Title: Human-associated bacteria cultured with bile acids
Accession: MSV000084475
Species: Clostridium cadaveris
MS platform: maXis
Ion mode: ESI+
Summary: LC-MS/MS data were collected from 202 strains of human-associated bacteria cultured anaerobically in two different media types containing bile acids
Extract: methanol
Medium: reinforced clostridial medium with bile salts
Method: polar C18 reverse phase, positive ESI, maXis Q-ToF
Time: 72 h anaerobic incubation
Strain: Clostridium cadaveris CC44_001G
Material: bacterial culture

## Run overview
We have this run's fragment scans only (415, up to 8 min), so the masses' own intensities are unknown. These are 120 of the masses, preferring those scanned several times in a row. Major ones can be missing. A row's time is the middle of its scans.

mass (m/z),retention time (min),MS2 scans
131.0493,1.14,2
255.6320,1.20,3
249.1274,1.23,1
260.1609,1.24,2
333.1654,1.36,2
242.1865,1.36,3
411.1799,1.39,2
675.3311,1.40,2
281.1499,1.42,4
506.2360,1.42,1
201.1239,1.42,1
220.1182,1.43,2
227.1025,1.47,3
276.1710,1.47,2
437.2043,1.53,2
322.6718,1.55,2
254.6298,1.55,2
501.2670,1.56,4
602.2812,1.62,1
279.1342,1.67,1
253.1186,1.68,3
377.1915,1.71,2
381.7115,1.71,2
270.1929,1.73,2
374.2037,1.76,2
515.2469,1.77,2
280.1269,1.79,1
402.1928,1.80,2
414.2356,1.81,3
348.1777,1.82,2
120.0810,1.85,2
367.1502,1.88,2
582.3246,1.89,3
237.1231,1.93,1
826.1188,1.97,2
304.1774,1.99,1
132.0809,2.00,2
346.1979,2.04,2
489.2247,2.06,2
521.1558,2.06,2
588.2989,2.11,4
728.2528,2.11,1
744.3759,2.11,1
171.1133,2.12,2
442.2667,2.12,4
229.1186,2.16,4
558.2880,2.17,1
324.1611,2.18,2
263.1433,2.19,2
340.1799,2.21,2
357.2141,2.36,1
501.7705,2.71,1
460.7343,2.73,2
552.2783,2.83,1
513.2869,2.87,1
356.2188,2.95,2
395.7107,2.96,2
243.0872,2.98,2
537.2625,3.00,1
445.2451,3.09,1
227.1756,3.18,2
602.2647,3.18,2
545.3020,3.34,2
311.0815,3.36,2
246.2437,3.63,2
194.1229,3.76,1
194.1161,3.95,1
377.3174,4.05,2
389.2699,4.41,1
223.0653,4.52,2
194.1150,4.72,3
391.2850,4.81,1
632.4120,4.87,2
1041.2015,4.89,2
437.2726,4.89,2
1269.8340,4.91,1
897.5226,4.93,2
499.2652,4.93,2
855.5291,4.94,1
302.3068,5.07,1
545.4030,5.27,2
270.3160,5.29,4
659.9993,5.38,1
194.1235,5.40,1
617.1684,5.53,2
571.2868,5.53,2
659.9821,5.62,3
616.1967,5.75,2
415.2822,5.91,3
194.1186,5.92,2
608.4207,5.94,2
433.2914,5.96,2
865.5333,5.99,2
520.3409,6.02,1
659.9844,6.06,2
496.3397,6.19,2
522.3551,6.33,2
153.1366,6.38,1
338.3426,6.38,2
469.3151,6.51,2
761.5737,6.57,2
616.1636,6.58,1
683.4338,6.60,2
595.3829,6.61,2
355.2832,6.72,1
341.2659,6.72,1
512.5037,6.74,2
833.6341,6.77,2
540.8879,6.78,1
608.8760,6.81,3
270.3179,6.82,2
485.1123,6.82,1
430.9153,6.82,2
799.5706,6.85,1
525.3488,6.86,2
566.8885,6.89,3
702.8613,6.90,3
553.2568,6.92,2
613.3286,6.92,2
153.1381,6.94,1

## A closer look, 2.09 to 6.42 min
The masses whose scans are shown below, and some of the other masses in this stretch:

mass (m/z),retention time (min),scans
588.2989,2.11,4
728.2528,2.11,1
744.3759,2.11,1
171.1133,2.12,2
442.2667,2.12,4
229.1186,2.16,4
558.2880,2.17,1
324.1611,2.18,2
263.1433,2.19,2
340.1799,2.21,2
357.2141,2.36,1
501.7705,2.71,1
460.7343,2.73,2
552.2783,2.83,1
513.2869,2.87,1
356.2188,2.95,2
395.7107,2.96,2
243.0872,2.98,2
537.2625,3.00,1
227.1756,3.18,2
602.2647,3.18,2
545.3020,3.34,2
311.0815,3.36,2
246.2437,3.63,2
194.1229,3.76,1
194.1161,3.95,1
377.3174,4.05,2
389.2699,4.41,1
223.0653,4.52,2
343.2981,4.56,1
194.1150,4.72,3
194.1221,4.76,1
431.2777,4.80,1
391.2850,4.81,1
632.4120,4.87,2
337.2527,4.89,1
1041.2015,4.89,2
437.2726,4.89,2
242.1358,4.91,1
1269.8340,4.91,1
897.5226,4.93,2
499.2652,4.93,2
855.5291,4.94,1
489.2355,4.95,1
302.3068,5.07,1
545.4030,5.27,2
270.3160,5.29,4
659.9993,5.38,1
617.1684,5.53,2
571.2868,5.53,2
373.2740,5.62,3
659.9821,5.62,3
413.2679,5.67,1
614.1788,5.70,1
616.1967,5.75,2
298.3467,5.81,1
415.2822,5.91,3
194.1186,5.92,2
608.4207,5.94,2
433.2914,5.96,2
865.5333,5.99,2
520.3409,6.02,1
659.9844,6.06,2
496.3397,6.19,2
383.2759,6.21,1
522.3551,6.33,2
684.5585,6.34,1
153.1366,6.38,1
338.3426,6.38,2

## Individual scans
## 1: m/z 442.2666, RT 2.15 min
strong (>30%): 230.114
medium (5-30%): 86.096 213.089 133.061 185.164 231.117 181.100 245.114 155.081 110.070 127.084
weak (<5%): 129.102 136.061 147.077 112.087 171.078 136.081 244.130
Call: C20H36N5O6+; most likely C20H35N5O6 as [M+H]+. No structure assigned.
Ranked candidates for C20H35N5O6 [M+H]+: CC(C)CC(N)C(=O)NC(C(=O)N1CCCC1C(=O)NC(CC(N)=O)C(=O)O)C(C)C (in silico) (9%); CCC(C)C(N)C(=O)NC(C(=O)N1CCCC1C(=O)NC(CC(N)=O)C(=O)O)C(C)C (in silico) (6%); other (85%)
Peaks: 86.096 C5H12N+; 112.087 C5H10N3+; 129.102 C6H13N2O+; 133.061 C4H9N2O3+; 147.077 C5H11N2O3+; 155.081 C7H11N2O2+; 185.164 C10H21N2O+; 213.089 C12H11N3O+•; 230.114 C9H16N3O4+; 244.130 C10H18N3O4+; 245.114 C10H17N2O5+

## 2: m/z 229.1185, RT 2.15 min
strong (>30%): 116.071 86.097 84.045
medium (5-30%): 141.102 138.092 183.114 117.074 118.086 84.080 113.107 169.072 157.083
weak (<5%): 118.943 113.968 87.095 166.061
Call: C10H17N2O4+; most likely C10H16N2O4 as [M+H]+. No structure assigned. Class: Carboxylic acids and derivatives.
Peaks: 84.045 C4H6NO+; 84.080 C5H10N+; 86.097 C5H12N+; 113.107 C6H13N2+; 116.071 C5H10NO2+; 118.086 C5H12NO2+; 138.092 C8H12NO+; 141.102 C7H13N2O+; 183.114 C9H15N2O2+

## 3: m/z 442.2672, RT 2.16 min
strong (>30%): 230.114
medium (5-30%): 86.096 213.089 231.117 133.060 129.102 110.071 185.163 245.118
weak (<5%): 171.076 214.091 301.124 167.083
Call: C20H36N5O6+; most likely C20H35N5O6 as [M+H]+. No structure assigned.
Ranked candidates for C20H35N5O6 [M+H]+: CC(C)CC(N)C(=O)NC(C(=O)N1CCCC1C(=O)NC(CC(N)=O)C(=O)O)C(C)C (in silico) (9%); CCC(C)C(N)C(=O)NC(C(=O)N1CCCC1C(=O)NC(CC(N)=O)C(=O)O)C(C)C (in silico) (6%); other (85%)
Peaks: 86.096 C5H12N+; 110.071 C5H8N3+; 129.102 C6H13N2O+; 133.060 C4H9N2O3+; 171.076 C7H11N2O3+; 213.089 C12H11N3O+•; 230.114 C9H16N3O4+

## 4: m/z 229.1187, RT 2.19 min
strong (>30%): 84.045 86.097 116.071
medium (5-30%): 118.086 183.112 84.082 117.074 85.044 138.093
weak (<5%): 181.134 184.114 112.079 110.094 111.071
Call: C10H17N2O4+; most likely C10H16N2O4 as [M+H]+. No structure assigned. Class: Carboxylic acids and derivatives.
Peaks: 84.045 C4H6NO+; 84.082 C5H10N+; 86.097 C5H12N+; 116.071 C5H10NO2+; 118.086 C5H12NO2+; 183.112 C9H15N2O2+

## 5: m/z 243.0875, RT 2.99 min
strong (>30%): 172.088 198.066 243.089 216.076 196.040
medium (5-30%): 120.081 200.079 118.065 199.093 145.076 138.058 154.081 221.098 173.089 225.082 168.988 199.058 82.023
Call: C12H11N4O2+; most likely C12H10N4O2 as [M+H]+. No structure assigned.
Ranked candidates for C12H10N4O2 [M+H]+: lumichrome, Cc1cc2nc3[nH]c(=O)[nH]c(=O)c3nc2cc1C (25%); Cc1cc2nc3[nH]c(=O)c(=O)[nH]c3nc2cc1C (4%); other (71%)
Peaks: 118.065 C8H8N+; 145.076 C9H9N2+; 172.088 C10H10N3+; 198.066 C11H8N3O+; 216.076 C11H10N3O2+; 243.089 precursor

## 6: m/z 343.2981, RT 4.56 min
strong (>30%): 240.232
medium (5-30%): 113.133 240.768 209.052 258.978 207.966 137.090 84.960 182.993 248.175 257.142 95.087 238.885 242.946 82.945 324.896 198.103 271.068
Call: Fragments with one fitting formula: 113.133 C8H17+.

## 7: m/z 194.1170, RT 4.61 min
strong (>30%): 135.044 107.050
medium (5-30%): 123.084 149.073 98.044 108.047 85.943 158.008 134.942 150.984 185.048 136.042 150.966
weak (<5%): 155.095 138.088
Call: Composition C11H16NO2+; not identified further. A better scan would help confirm this.
Peaks: 107.050 C7H7O+; 135.044 C8H7O2+

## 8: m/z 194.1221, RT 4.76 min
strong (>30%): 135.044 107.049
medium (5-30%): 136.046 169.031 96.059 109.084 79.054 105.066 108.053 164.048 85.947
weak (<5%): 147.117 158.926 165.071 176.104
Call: No confident match or formula.

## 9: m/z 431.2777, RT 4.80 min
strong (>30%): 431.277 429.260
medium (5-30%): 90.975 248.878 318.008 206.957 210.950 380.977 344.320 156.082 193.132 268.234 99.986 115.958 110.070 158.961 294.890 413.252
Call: Composition C24H40NaO5+; not identified further. A better scan would help confirm this.

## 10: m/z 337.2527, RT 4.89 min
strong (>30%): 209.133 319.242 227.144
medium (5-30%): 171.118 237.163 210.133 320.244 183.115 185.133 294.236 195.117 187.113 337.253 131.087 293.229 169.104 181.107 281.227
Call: Best ion formula, uncertain: C24H33O+.
Peaks: 185.133 C14H17+; 187.113 C13H15O+; 195.117 C15H15+; 209.133 C16H17+; 227.144 C16H19O+; 237.163 C18H21+; 281.227 C21H29+; 319.242 C24H31+; 337.253 precursor

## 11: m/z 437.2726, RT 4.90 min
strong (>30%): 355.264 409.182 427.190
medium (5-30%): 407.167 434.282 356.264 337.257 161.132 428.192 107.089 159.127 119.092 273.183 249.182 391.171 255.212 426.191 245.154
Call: Best ion formula, uncertain: C25H41O4S+. A better scan would help confirm this. Much of the strong signal is not assigned to this ion.

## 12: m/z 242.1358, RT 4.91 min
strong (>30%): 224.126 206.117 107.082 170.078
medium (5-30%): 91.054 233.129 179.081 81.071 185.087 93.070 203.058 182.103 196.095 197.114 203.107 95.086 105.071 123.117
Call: Mass differences fit CH3NO to 197.114, C2H6O to 196.095.

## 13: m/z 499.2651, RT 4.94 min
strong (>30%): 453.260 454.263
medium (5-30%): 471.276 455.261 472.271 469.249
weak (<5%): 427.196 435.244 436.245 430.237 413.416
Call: Best ion formula, uncertain: C27H40NaO7+. A better scan would help confirm this.
Peaks: 453.260 C26H38NaO5+

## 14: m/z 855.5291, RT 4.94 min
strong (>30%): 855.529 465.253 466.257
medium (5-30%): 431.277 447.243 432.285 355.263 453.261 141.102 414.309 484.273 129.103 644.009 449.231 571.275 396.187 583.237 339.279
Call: Unknown.

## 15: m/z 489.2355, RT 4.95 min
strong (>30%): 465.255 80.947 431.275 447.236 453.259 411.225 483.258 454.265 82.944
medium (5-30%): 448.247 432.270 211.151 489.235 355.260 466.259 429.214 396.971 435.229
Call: Mass differences fit HCl to 453.259, C2H4O2 to 429.214.

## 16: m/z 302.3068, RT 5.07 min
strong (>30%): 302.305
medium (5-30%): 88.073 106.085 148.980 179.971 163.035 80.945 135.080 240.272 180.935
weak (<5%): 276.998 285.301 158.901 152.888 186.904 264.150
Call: Composition C18H40NO2+; not identified further. A better scan would help confirm this.

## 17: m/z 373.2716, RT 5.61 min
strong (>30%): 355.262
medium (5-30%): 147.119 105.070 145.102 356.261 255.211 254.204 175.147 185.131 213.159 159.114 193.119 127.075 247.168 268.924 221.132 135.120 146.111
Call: Composition C24H37O3+; not identified further. A better scan would help confirm this.

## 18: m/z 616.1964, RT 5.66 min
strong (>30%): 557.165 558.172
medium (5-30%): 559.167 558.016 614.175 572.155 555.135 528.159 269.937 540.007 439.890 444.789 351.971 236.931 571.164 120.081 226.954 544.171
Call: Best ion formula, uncertain: C28H35NNaO13+. A better scan would help confirm this.
Peaks: 120.081 C8H10N+

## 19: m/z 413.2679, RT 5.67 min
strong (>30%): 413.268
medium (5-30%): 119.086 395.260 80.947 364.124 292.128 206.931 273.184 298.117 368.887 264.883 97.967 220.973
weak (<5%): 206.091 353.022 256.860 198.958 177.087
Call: Best ion formula, uncertain: C24H38NaO4+. A better scan would help confirm this.

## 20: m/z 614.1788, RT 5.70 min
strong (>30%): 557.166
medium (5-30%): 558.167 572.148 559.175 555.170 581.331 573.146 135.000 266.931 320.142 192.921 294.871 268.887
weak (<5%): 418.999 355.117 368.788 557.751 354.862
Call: C30H28ClF3N5O4+; most likely C30H27ClF3N5O4 as [M+H]+. No structure assigned.
Ranked candidates for C30H27ClF3N5O4 [M+H]+: COC(=O)Nc1ccc2c(c1)NC(=O)CCCCC(c1ccc(-c3c(C(F)F)ccc(Cl)c3F)c[n+]1[O-])c1nc-2c(C)[nH]1 (39%); other (61%)
Peaks: 555.170 C29H28ClF2N3O4+•; 559.175 C30H27ClFN5O3+•

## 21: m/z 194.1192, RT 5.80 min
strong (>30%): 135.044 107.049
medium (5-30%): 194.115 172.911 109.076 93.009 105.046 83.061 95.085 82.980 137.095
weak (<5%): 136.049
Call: Fragments with one fitting formula: 95.085 C7H11+.

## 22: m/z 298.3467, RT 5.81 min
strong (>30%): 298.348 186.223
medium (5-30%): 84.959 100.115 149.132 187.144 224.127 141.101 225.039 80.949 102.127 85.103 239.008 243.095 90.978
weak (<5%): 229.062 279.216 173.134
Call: Composition C20H44N+; not identified further.

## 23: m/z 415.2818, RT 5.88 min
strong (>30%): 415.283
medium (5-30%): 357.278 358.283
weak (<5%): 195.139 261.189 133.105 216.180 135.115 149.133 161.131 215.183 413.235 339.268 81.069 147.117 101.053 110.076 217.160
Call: [M+Na]+ of C24H40O4; a weak lead is Deoxycholic acid, CC(CCC(=O)O)C1CCC2C3CCC4CC(O)CCC4(C)C3CC(O)C12C or something close to it. Class: Steroids and steroid derivatives.
Ranked candidates for C24H40O4 [M+Na]+: Deoxycholic acid, CC(CCC(=O)O)C1CCC2C3CCC4CC(O)CCC4(C)C3CC(O)C12C (7%); 1beta,3alpha-Dihydroxy-5beta-cholan-24-oic Acid, CC(CCC(=O)O)C1CCC2C3CCC4CC(O)CC(O)C4(C)C3CCC12C (4%); 11beta,12beta-Dihydroxy-5beta-cholan-24-oic Acid, CC(CCC(=O)O)C1CCC2C3CCC4CCCCC4(C)C3C(O)C(O)C12C (3%); other (86%)
Peaks: 147.117 C11H15+; 149.133 C11H17+; 217.160 C15H21O+; 339.268 C24H35O+; 415.283 precursor

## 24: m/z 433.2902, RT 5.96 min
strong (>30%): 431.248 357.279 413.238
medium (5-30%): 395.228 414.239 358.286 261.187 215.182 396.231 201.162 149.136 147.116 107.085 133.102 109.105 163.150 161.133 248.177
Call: Best ion formula, uncertain: C24H42NaO5+. This ion alone may not settle the call. Much of the strong signal is not assigned to this ion.

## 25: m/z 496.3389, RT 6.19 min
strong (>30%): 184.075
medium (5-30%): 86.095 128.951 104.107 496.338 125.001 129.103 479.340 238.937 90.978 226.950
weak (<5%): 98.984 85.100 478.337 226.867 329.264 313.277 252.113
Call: Composition C24H51NO7P+; not identified further.

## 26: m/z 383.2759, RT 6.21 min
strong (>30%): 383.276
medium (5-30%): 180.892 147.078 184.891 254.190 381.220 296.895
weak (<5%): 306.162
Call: Best ion formula, uncertain: C20H40NaO5+. This ion alone may not settle the call.

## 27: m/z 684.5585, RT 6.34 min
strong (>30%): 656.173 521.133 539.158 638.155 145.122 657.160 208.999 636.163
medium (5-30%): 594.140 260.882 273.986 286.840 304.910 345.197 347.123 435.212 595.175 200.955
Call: Fragments with one fitting formula: 145.122 C8H17O2+.

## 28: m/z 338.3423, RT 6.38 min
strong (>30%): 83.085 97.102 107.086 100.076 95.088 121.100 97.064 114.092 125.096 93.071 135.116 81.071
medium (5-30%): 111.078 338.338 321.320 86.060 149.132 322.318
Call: A weak lead: FA 22:1 amide, C22H43NO, [M+H]+.
Peaks: 83.085 C6H11+; 86.060 C4H8NO+; 97.064 C6H9O+; 97.102 C7H13+; 100.076 C5H10NO+; 107.086 C8H11+; 114.092 C6H12NO+; 125.096 C8H13O+; 135.116 C10H15+; 149.132 C11H17+; 338.338 precursor

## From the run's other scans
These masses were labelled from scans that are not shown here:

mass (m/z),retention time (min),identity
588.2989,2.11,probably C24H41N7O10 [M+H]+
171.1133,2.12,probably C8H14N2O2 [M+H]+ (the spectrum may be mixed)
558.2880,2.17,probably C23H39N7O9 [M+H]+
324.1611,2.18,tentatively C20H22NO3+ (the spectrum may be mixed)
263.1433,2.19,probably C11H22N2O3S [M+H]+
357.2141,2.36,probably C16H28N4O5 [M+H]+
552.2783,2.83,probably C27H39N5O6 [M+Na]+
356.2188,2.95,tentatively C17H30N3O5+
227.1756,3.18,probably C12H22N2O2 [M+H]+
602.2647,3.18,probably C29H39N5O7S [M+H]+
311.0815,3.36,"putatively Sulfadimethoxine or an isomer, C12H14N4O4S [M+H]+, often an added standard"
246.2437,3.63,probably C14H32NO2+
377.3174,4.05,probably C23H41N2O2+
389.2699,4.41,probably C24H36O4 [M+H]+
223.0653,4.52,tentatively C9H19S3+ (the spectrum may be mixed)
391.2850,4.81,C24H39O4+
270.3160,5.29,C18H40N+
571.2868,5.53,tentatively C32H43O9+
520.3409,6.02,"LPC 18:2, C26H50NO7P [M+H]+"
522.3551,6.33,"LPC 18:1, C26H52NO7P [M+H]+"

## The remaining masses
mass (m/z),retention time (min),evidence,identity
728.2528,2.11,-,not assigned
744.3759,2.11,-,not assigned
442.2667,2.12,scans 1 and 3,probably C20H35N5O6 [M+H]+
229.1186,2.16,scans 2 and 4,probably C10H16N2O4 [M+H]+
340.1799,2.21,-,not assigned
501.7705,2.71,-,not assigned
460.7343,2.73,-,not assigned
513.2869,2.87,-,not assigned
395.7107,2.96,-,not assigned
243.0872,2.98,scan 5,probably C12H10N4O2 [M+H]+
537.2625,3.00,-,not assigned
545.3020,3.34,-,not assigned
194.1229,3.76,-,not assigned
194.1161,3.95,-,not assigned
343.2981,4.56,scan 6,not assigned
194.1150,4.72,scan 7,probably C11H16NO2+
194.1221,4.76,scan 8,not assigned
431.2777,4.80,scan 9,probably C24H40NaO5+
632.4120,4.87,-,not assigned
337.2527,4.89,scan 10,tentatively C24H33O+
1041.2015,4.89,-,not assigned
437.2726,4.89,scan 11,tentatively C25H41O4S+ (the spectrum may be mixed)
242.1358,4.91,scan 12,not assigned
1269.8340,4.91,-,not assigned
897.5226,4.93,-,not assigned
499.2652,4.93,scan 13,tentatively C27H40NaO7+
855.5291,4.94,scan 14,not assigned
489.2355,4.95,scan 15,not assigned
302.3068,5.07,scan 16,probably C18H40NO2+
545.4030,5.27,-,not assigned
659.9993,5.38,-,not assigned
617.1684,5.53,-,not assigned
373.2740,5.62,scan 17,probably C24H37O3+
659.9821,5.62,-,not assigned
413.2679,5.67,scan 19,tentatively C24H38NaO4+
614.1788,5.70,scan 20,probably C30H27ClF3N5O4 [M+H]+
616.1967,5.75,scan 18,tentatively C28H35NNaO13+
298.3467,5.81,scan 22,probably C20H44N+
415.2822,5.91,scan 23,"tentatively Deoxycholic acid or an isomer, C24H40O4 [M+Na]+"
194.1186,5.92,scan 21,not assigned
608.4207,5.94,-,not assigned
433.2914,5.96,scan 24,tentatively C24H42NaO5+ (the spectrum may be mixed)
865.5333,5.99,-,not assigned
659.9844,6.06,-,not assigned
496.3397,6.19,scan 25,probably C24H51NO7P+
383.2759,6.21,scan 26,tentatively C20H40NaO5+
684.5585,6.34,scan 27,not assigned
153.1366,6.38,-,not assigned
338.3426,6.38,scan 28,"tentatively FA 22:1 amide, C22H43NO [M+H]+, usually a lab contaminant"